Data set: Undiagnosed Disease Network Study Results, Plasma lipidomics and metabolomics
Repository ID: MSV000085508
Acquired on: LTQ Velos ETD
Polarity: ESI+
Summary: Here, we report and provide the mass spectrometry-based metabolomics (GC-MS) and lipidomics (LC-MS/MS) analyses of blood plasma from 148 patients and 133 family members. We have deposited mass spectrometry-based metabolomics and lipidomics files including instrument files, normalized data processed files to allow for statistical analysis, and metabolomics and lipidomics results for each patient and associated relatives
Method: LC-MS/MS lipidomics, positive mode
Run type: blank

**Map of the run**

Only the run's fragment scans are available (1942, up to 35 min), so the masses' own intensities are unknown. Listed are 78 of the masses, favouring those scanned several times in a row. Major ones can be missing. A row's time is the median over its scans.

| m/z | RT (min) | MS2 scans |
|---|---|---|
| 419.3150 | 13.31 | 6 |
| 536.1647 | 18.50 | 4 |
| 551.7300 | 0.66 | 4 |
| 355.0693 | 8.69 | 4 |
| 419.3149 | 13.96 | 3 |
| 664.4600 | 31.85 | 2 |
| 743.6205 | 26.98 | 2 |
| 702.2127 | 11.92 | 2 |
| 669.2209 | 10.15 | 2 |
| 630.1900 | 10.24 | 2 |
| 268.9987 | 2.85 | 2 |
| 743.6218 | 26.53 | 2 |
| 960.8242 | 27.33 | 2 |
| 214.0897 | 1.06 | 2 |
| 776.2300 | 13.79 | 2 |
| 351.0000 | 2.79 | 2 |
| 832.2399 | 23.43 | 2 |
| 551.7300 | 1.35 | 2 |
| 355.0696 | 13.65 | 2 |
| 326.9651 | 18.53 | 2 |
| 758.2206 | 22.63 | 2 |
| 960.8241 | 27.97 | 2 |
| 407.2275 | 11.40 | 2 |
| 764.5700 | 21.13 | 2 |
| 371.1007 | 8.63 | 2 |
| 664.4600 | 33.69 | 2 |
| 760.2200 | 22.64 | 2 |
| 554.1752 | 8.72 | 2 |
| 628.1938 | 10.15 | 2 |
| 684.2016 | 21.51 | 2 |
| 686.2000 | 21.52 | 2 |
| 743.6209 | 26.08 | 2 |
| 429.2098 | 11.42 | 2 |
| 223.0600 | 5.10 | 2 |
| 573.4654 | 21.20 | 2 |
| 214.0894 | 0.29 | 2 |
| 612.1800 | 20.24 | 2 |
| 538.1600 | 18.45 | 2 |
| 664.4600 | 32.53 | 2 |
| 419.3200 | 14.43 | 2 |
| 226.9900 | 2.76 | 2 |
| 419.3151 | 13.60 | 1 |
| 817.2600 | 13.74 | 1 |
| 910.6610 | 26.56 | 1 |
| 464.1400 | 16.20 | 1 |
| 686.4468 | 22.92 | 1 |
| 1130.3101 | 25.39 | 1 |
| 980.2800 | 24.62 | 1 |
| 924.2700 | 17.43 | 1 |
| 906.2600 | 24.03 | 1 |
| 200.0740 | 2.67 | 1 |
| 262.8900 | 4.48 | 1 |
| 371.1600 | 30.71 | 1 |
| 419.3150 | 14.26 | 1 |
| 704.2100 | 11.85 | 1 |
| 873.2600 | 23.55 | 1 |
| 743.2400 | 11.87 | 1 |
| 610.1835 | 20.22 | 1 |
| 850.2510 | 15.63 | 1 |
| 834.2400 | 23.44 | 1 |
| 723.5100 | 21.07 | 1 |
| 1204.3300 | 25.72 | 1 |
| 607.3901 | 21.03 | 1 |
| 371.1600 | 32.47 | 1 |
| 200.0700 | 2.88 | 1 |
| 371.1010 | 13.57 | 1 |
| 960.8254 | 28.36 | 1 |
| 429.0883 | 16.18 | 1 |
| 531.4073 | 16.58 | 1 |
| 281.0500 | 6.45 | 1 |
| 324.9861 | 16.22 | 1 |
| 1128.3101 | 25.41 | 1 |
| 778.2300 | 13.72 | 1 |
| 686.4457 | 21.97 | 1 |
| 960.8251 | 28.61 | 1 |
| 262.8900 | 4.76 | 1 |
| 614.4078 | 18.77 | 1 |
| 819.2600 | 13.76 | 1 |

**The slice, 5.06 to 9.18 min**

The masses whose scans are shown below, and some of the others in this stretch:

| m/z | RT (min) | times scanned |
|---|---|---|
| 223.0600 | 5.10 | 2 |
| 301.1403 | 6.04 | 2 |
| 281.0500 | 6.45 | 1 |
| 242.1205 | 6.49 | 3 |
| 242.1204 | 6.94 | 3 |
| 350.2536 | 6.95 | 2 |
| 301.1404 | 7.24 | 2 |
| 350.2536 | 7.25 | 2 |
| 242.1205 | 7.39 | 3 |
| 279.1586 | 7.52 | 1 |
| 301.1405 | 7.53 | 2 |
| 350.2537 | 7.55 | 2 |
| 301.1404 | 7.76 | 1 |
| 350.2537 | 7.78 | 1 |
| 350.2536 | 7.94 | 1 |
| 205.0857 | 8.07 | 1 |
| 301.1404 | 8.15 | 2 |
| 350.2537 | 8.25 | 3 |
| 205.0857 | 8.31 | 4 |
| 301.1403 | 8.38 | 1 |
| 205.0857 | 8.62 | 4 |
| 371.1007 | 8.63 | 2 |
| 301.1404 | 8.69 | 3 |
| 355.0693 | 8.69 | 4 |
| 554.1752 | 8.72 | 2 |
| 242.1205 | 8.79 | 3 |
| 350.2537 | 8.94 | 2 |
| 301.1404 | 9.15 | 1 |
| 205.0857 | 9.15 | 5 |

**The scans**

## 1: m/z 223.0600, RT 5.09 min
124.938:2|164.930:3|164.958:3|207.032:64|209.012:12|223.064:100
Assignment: Likely siloxane background ion.

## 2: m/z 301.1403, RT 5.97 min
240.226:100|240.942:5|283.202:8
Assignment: The ion is C16H22NaO4+. This ion alone may not settle the call. Some main peaks are unassigned, so the spectrum may be mixed.

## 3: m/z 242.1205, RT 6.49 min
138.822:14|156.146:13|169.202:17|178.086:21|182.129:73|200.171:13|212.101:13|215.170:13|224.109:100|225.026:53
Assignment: Ion formula probably C12H20NO2S+.
Fragment ions:
- m/z 178.086 C10H12NO2+
- m/z 224.109 C12H18NOS+ loss of H2O

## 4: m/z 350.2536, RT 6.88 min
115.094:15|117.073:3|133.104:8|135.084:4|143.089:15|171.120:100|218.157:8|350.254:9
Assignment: Candidate ion formulas, none certain: C18H40NOS2+, score 0.13. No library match.

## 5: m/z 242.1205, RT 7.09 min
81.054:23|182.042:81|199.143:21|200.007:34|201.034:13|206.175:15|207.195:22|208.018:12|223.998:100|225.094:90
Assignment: Precursor loses NH3 to 225.094. No confident formula. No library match.

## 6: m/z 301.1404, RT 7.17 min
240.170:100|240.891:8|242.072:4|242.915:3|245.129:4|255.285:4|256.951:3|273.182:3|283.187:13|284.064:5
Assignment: The ion is C16H22NaO4+. This ion alone may not settle the call.

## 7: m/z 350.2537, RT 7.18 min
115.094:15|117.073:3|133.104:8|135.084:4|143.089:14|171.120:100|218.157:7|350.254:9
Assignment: Candidate ion formulas, none certain: C18H40NOS2+, score 0.11. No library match.

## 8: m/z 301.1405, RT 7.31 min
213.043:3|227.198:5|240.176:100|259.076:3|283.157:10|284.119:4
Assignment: The ion is C16H22NaO4+. This ion alone may not settle the call.

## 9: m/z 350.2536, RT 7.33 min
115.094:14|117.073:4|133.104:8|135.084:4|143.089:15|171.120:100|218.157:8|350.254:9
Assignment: Candidate ion formulas, none certain: C18H40NOS2+, score 0.14. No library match.

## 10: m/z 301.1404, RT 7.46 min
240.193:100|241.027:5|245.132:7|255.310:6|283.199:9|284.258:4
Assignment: The ion is C16H22NaO4+. This ion alone may not settle the call.

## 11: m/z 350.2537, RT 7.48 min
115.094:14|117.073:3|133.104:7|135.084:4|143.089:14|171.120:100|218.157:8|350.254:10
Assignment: Candidate ion formulas, none certain: C18H40NOS2+, score 0.14. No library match.

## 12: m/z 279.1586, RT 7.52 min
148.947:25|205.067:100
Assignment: The ion is C16H23O4+. A better scan would help confirm this. Some main peaks are unassigned, so the spectrum may be mixed.

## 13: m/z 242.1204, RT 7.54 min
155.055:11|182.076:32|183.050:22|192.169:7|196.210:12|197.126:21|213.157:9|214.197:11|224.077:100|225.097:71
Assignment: Ion formula probably C12H20NO2S+. Some main peaks are unassigned, so the spectrum may be mixed.

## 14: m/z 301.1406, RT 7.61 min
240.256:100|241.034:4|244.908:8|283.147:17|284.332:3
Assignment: The ion is C16H22NaO4+. This ion alone may not settle the call.

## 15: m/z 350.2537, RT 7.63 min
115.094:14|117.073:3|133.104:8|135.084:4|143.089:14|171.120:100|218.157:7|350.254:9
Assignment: Candidate ion formulas, none certain: C18H40NOS2+, score 0.14. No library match.

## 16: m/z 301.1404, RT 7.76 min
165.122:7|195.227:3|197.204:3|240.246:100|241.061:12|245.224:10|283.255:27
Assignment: The ion is C16H22NaO4+. This ion alone may not settle the call.

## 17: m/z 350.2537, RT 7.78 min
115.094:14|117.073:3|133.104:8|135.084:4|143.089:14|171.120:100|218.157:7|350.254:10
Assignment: Candidate ion formulas, none certain: C18H40NOS2+, score 0.14. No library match.

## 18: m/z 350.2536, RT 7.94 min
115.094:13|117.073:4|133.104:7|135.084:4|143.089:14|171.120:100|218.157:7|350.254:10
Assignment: Candidate ion formulas, none certain: C18H40NOS2+, score 0.15. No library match.

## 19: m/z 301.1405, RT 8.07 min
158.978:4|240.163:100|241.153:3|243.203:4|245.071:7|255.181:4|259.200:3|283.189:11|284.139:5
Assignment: The ion is C16H22NaO4+. This ion alone may not settle the call.

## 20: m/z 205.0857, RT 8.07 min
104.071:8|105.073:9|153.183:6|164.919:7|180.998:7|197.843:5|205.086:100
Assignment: Ion formula probably C12H13O3+. A better scan would help confirm this.

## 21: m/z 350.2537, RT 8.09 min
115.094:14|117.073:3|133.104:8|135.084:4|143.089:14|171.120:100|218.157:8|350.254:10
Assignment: Candidate ion formulas, none certain: C18H40NOS2+, score 0.13. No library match.

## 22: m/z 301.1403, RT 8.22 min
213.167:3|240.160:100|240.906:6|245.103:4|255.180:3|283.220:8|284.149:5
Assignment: Ion formula probably C16H22NaO4+. This ion alone may not settle the call.

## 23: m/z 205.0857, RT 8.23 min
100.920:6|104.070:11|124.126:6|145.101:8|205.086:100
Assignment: Ion formula probably C12H13O3+. A better scan would help confirm this.

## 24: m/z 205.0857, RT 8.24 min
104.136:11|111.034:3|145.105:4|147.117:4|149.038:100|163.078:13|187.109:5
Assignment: Ion formula probably C12H13O3+. A better scan would help confirm this.

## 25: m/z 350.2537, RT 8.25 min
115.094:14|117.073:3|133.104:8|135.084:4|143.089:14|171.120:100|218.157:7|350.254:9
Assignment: Candidate ion formulas, none certain: C18H40NOS2+, score 0.14. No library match.

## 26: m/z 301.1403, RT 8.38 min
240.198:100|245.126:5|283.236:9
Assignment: The ion is C16H22NaO4+. This ion alone may not settle the call.

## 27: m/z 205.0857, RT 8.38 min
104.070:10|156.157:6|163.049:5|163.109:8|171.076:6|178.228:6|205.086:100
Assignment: Ion formula probably C12H13O3+. A better scan would help confirm this.

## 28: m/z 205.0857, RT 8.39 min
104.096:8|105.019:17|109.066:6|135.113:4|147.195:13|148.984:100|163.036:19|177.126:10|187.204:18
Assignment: Ion formula probably C12H13O3+. A better scan would help confirm this. Some main peaks are unassigned, so the spectrum may be mixed.

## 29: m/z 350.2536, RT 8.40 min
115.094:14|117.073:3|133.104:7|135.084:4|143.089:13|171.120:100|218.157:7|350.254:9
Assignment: Candidate ion formulas, none certain: C18H40NOS2+, score 0.13. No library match.

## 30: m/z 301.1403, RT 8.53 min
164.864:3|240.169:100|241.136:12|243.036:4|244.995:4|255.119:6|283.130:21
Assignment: The ion is C16H22NaO4+. This ion alone may not settle the call.

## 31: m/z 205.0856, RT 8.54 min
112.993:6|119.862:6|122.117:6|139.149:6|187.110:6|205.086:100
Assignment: Ion formula probably C12H13O3+. A better scan would help confirm this.

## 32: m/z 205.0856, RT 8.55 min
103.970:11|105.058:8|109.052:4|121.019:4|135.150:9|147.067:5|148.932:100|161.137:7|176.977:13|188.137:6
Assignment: Ion formula probably C12H13O3+. A better scan would help confirm this. Some main peaks are unassigned, so the spectrum may be mixed.

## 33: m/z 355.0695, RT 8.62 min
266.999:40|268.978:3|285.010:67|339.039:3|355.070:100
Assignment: Likely siloxane background ion.

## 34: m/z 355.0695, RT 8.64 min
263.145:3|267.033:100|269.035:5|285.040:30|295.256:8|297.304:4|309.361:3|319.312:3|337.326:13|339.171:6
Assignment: Likely siloxane background ion. A better scan would help confirm this.

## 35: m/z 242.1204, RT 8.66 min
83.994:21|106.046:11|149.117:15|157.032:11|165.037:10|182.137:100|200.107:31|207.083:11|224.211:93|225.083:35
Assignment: Precursor loses H2O + NH3 to 207.083. No confident formula. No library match.

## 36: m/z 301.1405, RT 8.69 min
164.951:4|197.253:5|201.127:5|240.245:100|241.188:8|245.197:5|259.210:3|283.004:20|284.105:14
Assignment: The ion is C16H22NaO4+. This ion alone may not settle the call.

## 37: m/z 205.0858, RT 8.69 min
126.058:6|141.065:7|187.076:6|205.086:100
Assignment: C12H13O3+; most likely C12H12O3 as [M+H]+. No structure assigned.

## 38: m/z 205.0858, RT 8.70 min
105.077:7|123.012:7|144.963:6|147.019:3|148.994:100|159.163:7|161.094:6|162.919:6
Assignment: Ion formula probably C12H13O3+. A better scan would help confirm this. Some main peaks are unassigned, so the spectrum may be mixed.

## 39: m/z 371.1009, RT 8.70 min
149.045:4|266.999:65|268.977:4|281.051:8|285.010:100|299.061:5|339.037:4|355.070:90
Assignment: Likely siloxane background ion. A better scan would help confirm this.

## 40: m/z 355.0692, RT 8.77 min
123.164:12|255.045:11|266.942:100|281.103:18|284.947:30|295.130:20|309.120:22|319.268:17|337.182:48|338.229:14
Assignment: Likely inorganic or metal-containing ion. A better scan would help confirm this.

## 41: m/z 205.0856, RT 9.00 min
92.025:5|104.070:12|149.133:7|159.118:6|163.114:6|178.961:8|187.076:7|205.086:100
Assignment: The ion is C12H13O3+. A better scan would help confirm this.

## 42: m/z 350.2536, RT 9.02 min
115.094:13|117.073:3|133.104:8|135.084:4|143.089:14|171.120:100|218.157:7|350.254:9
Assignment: Candidate ion formulas, none certain: C18H40NOS2+, score 0.14. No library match.

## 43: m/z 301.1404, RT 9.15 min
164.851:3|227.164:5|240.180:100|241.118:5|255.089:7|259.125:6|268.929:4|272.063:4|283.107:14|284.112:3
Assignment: Ion formula probably C16H22NaO4+. A better scan would help confirm this.

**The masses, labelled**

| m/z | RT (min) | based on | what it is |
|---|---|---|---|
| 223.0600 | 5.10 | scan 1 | probably a siloxane background ion |
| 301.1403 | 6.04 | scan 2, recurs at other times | probably C16H22NaO4+ (the spectrum may be mixed) (perhaps background, or a peak's tail) |
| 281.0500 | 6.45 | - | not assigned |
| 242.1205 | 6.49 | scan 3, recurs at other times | tentatively C12H20NO2S+ (perhaps background, or a peak's tail) |
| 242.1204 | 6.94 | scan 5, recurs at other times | not assigned (perhaps background, or a peak's tail) |
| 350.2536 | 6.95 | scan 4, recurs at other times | not assigned (perhaps background, or a peak's tail) |
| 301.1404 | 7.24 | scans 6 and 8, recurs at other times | probably C16H22NaO4+ (perhaps background, or a peak's tail) |
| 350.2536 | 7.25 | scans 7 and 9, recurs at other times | not assigned (perhaps background, or a peak's tail) |
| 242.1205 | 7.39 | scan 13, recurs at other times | tentatively C12H20NO2S+ (the spectrum may be mixed) (perhaps background, or a peak's tail) |
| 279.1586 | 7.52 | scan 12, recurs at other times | probably C16H23O4+ (the spectrum may be mixed) (perhaps background, or a peak's tail) |
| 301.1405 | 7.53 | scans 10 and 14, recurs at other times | probably C16H22NaO4+ (perhaps background, or a peak's tail) |
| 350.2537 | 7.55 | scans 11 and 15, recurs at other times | not assigned (perhaps background, or a peak's tail) |
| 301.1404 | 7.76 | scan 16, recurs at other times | probably C16H22NaO4+ (perhaps background, or a peak's tail) |
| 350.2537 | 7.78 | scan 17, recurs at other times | not assigned (perhaps background, or a peak's tail) |
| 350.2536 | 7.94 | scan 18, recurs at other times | not assigned (perhaps background, or a peak's tail) |
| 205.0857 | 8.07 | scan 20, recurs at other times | tentatively C12H13O3+ (perhaps background, or a peak's tail) |
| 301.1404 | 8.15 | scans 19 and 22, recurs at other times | probably C16H22NaO4+ (perhaps background, or a peak's tail) |
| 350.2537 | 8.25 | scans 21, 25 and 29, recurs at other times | not assigned (perhaps background, or a peak's tail) |
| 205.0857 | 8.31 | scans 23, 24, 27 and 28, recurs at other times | tentatively C12H13O3+ (perhaps background, or a peak's tail) |
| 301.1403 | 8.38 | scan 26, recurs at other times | probably C16H22NaO4+ (perhaps background, or a peak's tail) |
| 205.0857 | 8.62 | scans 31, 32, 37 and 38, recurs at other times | probably C12H12O3 [M+H]+ (perhaps background, or a peak's tail) |
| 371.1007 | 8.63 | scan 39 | probably a siloxane background ion |
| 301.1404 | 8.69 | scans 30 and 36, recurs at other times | probably C16H22NaO4+ (perhaps background, or a peak's tail) |
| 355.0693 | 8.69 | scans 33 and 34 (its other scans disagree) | probably a siloxane background ion |
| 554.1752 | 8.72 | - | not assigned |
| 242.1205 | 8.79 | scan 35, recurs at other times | not assigned (perhaps background, or a peak's tail) |
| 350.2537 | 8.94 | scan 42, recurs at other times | not assigned (perhaps background, or a peak's tail) |
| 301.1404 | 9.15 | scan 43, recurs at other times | tentatively C16H22NaO4+ (perhaps background, or a peak's tail) |
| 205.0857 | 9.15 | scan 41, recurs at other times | probably C12H13O3+ (perhaps background, or a peak's tail) |